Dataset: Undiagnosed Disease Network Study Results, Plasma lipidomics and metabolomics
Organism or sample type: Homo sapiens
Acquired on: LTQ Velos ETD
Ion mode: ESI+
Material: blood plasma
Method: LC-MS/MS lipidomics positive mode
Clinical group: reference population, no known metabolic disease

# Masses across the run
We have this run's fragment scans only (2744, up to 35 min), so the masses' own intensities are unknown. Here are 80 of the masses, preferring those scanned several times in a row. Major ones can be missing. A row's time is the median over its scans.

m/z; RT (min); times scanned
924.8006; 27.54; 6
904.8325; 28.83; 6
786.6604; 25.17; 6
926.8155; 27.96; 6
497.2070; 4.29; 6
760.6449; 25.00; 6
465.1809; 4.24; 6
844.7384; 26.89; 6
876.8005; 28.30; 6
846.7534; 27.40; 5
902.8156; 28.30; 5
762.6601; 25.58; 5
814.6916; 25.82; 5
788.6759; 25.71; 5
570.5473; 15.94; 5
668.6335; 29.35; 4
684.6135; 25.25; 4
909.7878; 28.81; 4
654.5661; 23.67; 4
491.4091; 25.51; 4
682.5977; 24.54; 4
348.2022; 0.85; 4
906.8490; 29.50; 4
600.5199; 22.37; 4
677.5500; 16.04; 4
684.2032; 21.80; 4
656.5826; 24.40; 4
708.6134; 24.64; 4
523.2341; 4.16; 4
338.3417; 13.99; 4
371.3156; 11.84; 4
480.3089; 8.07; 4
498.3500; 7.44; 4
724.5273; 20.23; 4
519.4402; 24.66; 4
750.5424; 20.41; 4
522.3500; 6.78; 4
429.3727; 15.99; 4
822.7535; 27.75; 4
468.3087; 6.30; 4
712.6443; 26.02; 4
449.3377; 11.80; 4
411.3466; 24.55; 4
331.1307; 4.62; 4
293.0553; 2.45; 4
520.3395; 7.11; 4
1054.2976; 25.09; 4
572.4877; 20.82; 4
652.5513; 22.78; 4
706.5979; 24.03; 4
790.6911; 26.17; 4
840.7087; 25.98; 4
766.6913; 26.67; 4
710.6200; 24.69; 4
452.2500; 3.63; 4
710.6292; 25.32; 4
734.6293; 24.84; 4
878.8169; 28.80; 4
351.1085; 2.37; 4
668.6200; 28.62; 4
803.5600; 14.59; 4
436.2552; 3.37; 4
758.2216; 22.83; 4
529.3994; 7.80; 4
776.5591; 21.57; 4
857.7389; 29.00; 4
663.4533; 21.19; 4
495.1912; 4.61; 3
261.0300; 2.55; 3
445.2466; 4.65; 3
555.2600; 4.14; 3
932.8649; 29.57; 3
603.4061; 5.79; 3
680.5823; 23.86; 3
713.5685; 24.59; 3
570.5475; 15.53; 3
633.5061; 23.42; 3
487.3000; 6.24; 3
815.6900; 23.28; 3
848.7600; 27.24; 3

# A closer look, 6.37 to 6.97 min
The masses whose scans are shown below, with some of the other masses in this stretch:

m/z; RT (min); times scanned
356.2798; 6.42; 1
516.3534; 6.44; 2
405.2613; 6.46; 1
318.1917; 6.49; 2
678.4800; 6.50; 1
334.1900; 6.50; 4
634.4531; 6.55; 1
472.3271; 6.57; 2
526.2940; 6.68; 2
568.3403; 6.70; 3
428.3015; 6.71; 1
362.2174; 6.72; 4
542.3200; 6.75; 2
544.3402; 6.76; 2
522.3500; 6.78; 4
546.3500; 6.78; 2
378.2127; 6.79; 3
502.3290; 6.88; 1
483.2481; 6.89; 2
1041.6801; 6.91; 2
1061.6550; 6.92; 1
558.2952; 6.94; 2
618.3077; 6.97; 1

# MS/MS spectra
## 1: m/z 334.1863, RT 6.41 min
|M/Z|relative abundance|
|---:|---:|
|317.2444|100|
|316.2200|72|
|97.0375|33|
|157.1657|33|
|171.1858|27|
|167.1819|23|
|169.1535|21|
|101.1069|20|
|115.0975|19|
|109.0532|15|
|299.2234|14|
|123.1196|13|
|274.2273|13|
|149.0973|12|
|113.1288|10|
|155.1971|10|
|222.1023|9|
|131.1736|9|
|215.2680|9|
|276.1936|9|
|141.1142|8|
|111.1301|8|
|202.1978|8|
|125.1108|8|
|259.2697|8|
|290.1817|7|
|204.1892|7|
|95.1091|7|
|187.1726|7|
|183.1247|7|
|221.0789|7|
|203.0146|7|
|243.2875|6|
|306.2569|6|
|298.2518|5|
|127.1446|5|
Ion formula C15H28NO7+; adduct and structure open. This scan alone may not settle the call.

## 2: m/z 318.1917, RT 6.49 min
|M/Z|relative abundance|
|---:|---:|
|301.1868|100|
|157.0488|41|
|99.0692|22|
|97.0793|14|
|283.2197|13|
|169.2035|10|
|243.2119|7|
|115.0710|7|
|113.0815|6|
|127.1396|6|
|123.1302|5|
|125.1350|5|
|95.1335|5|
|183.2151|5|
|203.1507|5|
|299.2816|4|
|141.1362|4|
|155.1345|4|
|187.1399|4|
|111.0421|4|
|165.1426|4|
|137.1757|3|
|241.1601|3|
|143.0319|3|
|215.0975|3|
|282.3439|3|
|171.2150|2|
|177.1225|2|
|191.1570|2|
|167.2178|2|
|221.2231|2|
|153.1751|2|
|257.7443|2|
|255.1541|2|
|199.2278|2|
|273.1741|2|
Ion formula C15H28NO6+; adduct and structure open. This scan alone may not settle the call.

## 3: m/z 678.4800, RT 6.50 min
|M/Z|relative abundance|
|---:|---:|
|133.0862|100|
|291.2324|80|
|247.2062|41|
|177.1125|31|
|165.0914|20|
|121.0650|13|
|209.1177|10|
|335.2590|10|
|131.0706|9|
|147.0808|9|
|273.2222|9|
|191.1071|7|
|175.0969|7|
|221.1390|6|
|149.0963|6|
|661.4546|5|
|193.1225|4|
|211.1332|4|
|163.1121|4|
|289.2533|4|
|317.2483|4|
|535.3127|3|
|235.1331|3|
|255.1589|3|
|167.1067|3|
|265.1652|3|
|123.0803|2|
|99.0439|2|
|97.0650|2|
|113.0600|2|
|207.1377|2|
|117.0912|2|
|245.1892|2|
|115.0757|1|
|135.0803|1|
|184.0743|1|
[M+NH4]+ of C35H64O11; a weak lead is CCCCCCCCCc1ccc(OCCOCCOCCOCCOCCOCCOCCOCCOCCOCCO)cc1 or something close to it. Confidence 0.53.
Ranked candidates for C35H64O11 [M+NH4]+:
  CCCCCCCCCc1ccc(OCCOCCOCCOCCOCCOCCOCCOCCOCCOCCO)cc1, p=34%
  CC(C)CC(C)CC(C)c1ccc(OCCOCCOCCOCCOCCOCCOCCOCCOCCOCCO)cc1, p=6%
  CCC(C)CCC(CC)c1ccc(OCCOCCOCCOCCOCCOCCOCCOCCOCCOCCO)cc1, p=6%
  CCCCCCC(C)(C)c1ccc(OCCOCCOCCOCCOCCOCCOCCOCCOCCOCCO)cc1, p=4%
  CC(C)CCCCCCc1ccc(OCCOCCOCCOCCOCCOCCOCCOCCOCCOCCO)cc1, p=3%
  none of these, p=47%
Peaks:
  m/z 121.0650 C8H9O+
  m/z 131.0706 C6H11O3+
  m/z 133.0862 C6H13O3+
  m/z 147.0808 C10H11O+
  m/z 149.0963 C10H13O+
  m/z 165.0914 C10H13O2+
  m/z 175.0969 C8H15O4+
  m/z 177.1125 C8H17O4+
  m/z 191.1071 C12H15O2+
  m/z 193.1225 C12H17O2+
  m/z 209.1177 C12H17O3+
  m/z 211.1332 C12H19O3+
  m/z 221.1390 C10H21O5+
  m/z 247.2062 C17H27O+
  m/z 273.2222 C19H29O+
  m/z 291.2324 C19H31O2+
  m/z 335.2590 C21H35O3+
  m/z 661.4546 C35H65O11+ (NH3 lost)

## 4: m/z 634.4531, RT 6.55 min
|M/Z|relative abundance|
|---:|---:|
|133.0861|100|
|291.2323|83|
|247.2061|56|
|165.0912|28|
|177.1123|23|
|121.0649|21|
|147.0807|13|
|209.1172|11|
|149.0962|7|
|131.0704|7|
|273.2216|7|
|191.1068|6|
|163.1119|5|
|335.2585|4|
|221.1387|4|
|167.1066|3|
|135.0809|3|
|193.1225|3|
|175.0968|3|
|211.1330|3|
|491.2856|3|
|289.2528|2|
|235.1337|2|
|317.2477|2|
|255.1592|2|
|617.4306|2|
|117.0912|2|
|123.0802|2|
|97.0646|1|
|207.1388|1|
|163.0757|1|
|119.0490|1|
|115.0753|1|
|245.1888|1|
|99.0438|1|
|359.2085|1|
[M+NH4]+ of C33H60O10; best candidate, uncertain: Nonoxynol-9, CCCCCCCCCc1ccc(OCCOCCOCCOCCOCCOCCOCCOCCOCCO)cc1. Confidence 0.52.
Ranked candidates for C33H60O10 [M+NH4]+:
  Nonoxynol-9, CCCCCCCCCc1ccc(OCCOCCOCCOCCOCCOCCOCCOCCOCCO)cc1, p=52%
  CCC(C)CCC(CC)c1ccc(OCCOCCOCCOCCOCCOCCOCCOCCOCCO)cc1, p=7%
  CCC(C)CC(C)(CC)c1ccc(OCCOCCOCCOCCOCCOCCOCCOCCOCCO)cc1, p=6%
  CCCCCCC(C)(C)c1ccc(OCCOCCOCCOCCOCCOCCOCCOCCOCCO)cc1, p=5%
  none of these, p=30%
Peaks:
  m/z 121.0649 C8H9O+
  m/z 131.0704 C6H11O3+
  m/z 133.0861 C6H13O3+
  m/z 147.0807 C10H11O+
  m/z 149.0962 C10H13O+
  m/z 163.1119 C11H15O+
  m/z 165.0912 C10H13O2+
  m/z 177.1123 C8H17O4+
  m/z 191.1068 C12H15O2+
  m/z 209.1172 C12H17O3+
  m/z 247.2061 C17H27O+
  m/z 273.2216 C19H29O+
  m/z 291.2323 C19H31O2+
  m/z 335.2585 C21H35O3+

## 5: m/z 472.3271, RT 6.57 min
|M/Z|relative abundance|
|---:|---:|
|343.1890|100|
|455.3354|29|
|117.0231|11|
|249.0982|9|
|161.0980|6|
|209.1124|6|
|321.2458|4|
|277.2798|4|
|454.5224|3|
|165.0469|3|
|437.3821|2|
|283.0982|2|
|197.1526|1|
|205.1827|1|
Ion formula C25H46NO7+; adduct and structure open. This scan alone may not settle the call. Much of the strong signal is not assigned to this ion.

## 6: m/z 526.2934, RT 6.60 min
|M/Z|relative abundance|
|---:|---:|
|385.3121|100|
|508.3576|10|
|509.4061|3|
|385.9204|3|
Ion formula C27H45NO7P+; adduct and structure open. This scan alone may not settle the call. Confidence 0.94.
Peaks:
  m/z 385.3121 C26H41O2+ (CH4NO5P lost)

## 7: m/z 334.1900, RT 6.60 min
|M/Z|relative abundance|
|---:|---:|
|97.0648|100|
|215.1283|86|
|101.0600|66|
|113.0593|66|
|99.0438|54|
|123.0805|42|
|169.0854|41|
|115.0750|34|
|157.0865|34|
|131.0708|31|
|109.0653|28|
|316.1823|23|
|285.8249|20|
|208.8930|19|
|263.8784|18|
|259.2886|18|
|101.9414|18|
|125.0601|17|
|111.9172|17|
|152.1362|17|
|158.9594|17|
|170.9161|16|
Small ions: 157.0865 C8H13O3+, 131.0708 C6H11O3+, 125.0601 C7H9O2+, 123.0805 C8H11O+, 109.0653 C7H9O+, 101.0600 C5H9O2+, 97.0648 C6H9O+.

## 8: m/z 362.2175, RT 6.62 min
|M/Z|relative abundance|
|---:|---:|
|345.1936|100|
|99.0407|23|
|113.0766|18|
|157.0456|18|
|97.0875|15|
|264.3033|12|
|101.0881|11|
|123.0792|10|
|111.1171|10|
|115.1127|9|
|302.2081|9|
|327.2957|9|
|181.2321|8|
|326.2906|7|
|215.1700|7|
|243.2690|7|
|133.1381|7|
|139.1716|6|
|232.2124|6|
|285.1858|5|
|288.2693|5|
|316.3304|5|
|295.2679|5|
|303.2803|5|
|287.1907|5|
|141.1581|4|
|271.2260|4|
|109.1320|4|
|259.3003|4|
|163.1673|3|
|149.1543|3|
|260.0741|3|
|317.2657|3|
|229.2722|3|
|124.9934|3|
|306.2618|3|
Ion formula C17H32NO7+; adduct and structure open. This scan alone may not settle the call.

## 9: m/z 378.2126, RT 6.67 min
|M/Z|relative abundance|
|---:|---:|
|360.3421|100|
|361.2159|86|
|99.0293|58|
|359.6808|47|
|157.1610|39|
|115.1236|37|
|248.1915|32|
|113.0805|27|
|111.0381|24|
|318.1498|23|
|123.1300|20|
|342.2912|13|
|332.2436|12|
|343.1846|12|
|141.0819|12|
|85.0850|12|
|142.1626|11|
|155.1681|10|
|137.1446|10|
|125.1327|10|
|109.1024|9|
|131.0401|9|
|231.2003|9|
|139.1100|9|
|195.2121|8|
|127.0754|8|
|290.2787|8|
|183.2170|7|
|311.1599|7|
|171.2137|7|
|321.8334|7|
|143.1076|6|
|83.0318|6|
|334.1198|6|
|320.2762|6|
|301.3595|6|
Small ions: 143.1076 C8H15O2+, 127.0754 C7H11O2+, 125.1327 C9H17+, 115.1236 C6H15N2+.

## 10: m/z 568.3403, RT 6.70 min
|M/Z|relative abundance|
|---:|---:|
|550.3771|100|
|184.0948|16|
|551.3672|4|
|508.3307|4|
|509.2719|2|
Ion formula C30H51NO7P+; adduct and structure open. This scan alone may not settle the call. Much of the strong signal is not assigned to this ion.

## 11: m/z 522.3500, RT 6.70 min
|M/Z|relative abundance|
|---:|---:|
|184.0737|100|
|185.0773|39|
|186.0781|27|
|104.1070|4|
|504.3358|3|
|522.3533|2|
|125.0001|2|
Candidate ion formulas, none certain: C26H49N3NaO6+ 0.09.

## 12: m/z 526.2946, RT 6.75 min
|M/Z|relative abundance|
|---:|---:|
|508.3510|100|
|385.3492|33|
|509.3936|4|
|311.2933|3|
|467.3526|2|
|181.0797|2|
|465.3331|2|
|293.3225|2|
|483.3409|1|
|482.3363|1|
Best ion formula, uncertain: C30H36N7O2+. This scan alone may not settle the call.

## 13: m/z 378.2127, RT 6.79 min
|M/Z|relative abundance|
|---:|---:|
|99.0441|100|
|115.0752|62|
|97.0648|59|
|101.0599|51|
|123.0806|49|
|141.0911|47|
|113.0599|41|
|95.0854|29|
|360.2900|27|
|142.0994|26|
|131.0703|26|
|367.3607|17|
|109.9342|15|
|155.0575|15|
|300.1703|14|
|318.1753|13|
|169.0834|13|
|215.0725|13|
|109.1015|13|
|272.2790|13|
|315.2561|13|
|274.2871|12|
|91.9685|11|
Best ion formula, uncertain: C17H32NO8+. The call may need more than this one scan. Confidence 0.51.
Peaks:
  m/z 95.0854 C7H11+
  m/z 97.0648 C6H9O+
  m/z 99.0441 C5H7O2+
  m/z 101.0599 C5H9O2+
  m/z 109.1015 C8H13+
  m/z 113.0599 C6H9O2+
  m/z 115.0752 C6H11O2+
  m/z 123.0806 C8H11O+
  m/z 131.0703 C6H11O3+
  m/z 141.0911 C8H13O2+
  m/z 155.0575 C7H9NO3+•

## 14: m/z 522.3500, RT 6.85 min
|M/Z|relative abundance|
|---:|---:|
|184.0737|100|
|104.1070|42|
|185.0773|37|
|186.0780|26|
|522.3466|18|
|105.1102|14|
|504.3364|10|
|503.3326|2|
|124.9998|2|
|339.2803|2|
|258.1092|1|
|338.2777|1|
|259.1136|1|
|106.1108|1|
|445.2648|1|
Small ions: 104.1070 C5H14NO+. Candidate ion formulas, none certain: C26H49N3NaO6+ 0.08.

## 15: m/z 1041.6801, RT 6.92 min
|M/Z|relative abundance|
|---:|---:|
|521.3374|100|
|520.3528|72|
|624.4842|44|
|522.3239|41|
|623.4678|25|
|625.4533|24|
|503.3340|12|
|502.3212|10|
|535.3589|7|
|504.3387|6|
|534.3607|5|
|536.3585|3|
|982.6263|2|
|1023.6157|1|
Best ion formula, uncertain: C52H101N2O14P2+. The selected precursor is its M+2 isotope peak.

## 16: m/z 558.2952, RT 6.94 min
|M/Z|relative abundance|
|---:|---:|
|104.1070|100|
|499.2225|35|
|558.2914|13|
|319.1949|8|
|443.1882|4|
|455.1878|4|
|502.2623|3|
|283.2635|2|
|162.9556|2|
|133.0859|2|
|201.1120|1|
Probably LPC 18:2, C26H50NO7P, as [M+K]+. This ion alone may not settle the call. Confidence 0.78.
Peaks:
  m/z 104.1070 C5H14NO+
  m/z 499.2225 C23H41KO7P+ (C3H9N lost)
  m/z 558.2914 precursor

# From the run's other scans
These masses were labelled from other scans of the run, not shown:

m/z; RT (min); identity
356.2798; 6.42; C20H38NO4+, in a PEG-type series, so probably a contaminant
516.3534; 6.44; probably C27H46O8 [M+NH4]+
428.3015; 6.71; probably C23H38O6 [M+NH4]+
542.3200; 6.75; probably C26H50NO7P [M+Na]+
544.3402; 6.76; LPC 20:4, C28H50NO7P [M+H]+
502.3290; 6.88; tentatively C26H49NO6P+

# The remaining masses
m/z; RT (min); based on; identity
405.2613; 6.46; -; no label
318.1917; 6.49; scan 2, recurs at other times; probably C15H28NO6+ (perhaps background, or a peak's tail)
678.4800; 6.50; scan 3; tentatively CCCCCCCCCc1ccc(OCCOCCOCCOCCOCCOCCOCCOCCOCCOCCO)cc1 or an isomer, C35H64O11 [M+NH4]+, usually a lab contaminant
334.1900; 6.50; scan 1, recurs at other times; probably C15H28NO7+ (perhaps background, or a peak's tail)
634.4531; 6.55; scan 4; tentatively Nonoxynol-9, C33H60O10 [M+NH4]+, usually a lab contaminant
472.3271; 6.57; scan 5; probably C25H46NO7+ (the spectrum may be mixed)
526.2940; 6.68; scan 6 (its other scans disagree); probably C27H45NO7P+
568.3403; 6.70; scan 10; probably C30H51NO7P+ (the spectrum may be mixed)
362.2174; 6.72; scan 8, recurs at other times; probably C17H32NO7+ (perhaps background, or a peak's tail)
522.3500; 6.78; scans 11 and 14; no label
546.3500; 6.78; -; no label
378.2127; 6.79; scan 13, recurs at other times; tentatively C17H32NO8+ (perhaps background, or a peak's tail)
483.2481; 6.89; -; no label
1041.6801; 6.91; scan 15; perhaps an isotope peak of C52H101N2O14P2+
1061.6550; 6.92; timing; probably [2M+Na]+ of the molecule that gives 558.2952 (likely LPC 18:2)
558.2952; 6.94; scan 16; likely LPC 18:2, C26H50NO7P [M+K]+
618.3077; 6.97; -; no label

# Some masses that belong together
- At 6.94 min, 2 masses probably come from one molecule, likely LPC 18:2 (C26H50NO7P): 558.2952 [M+K]+ and 1061.6550 [2M+Na]+.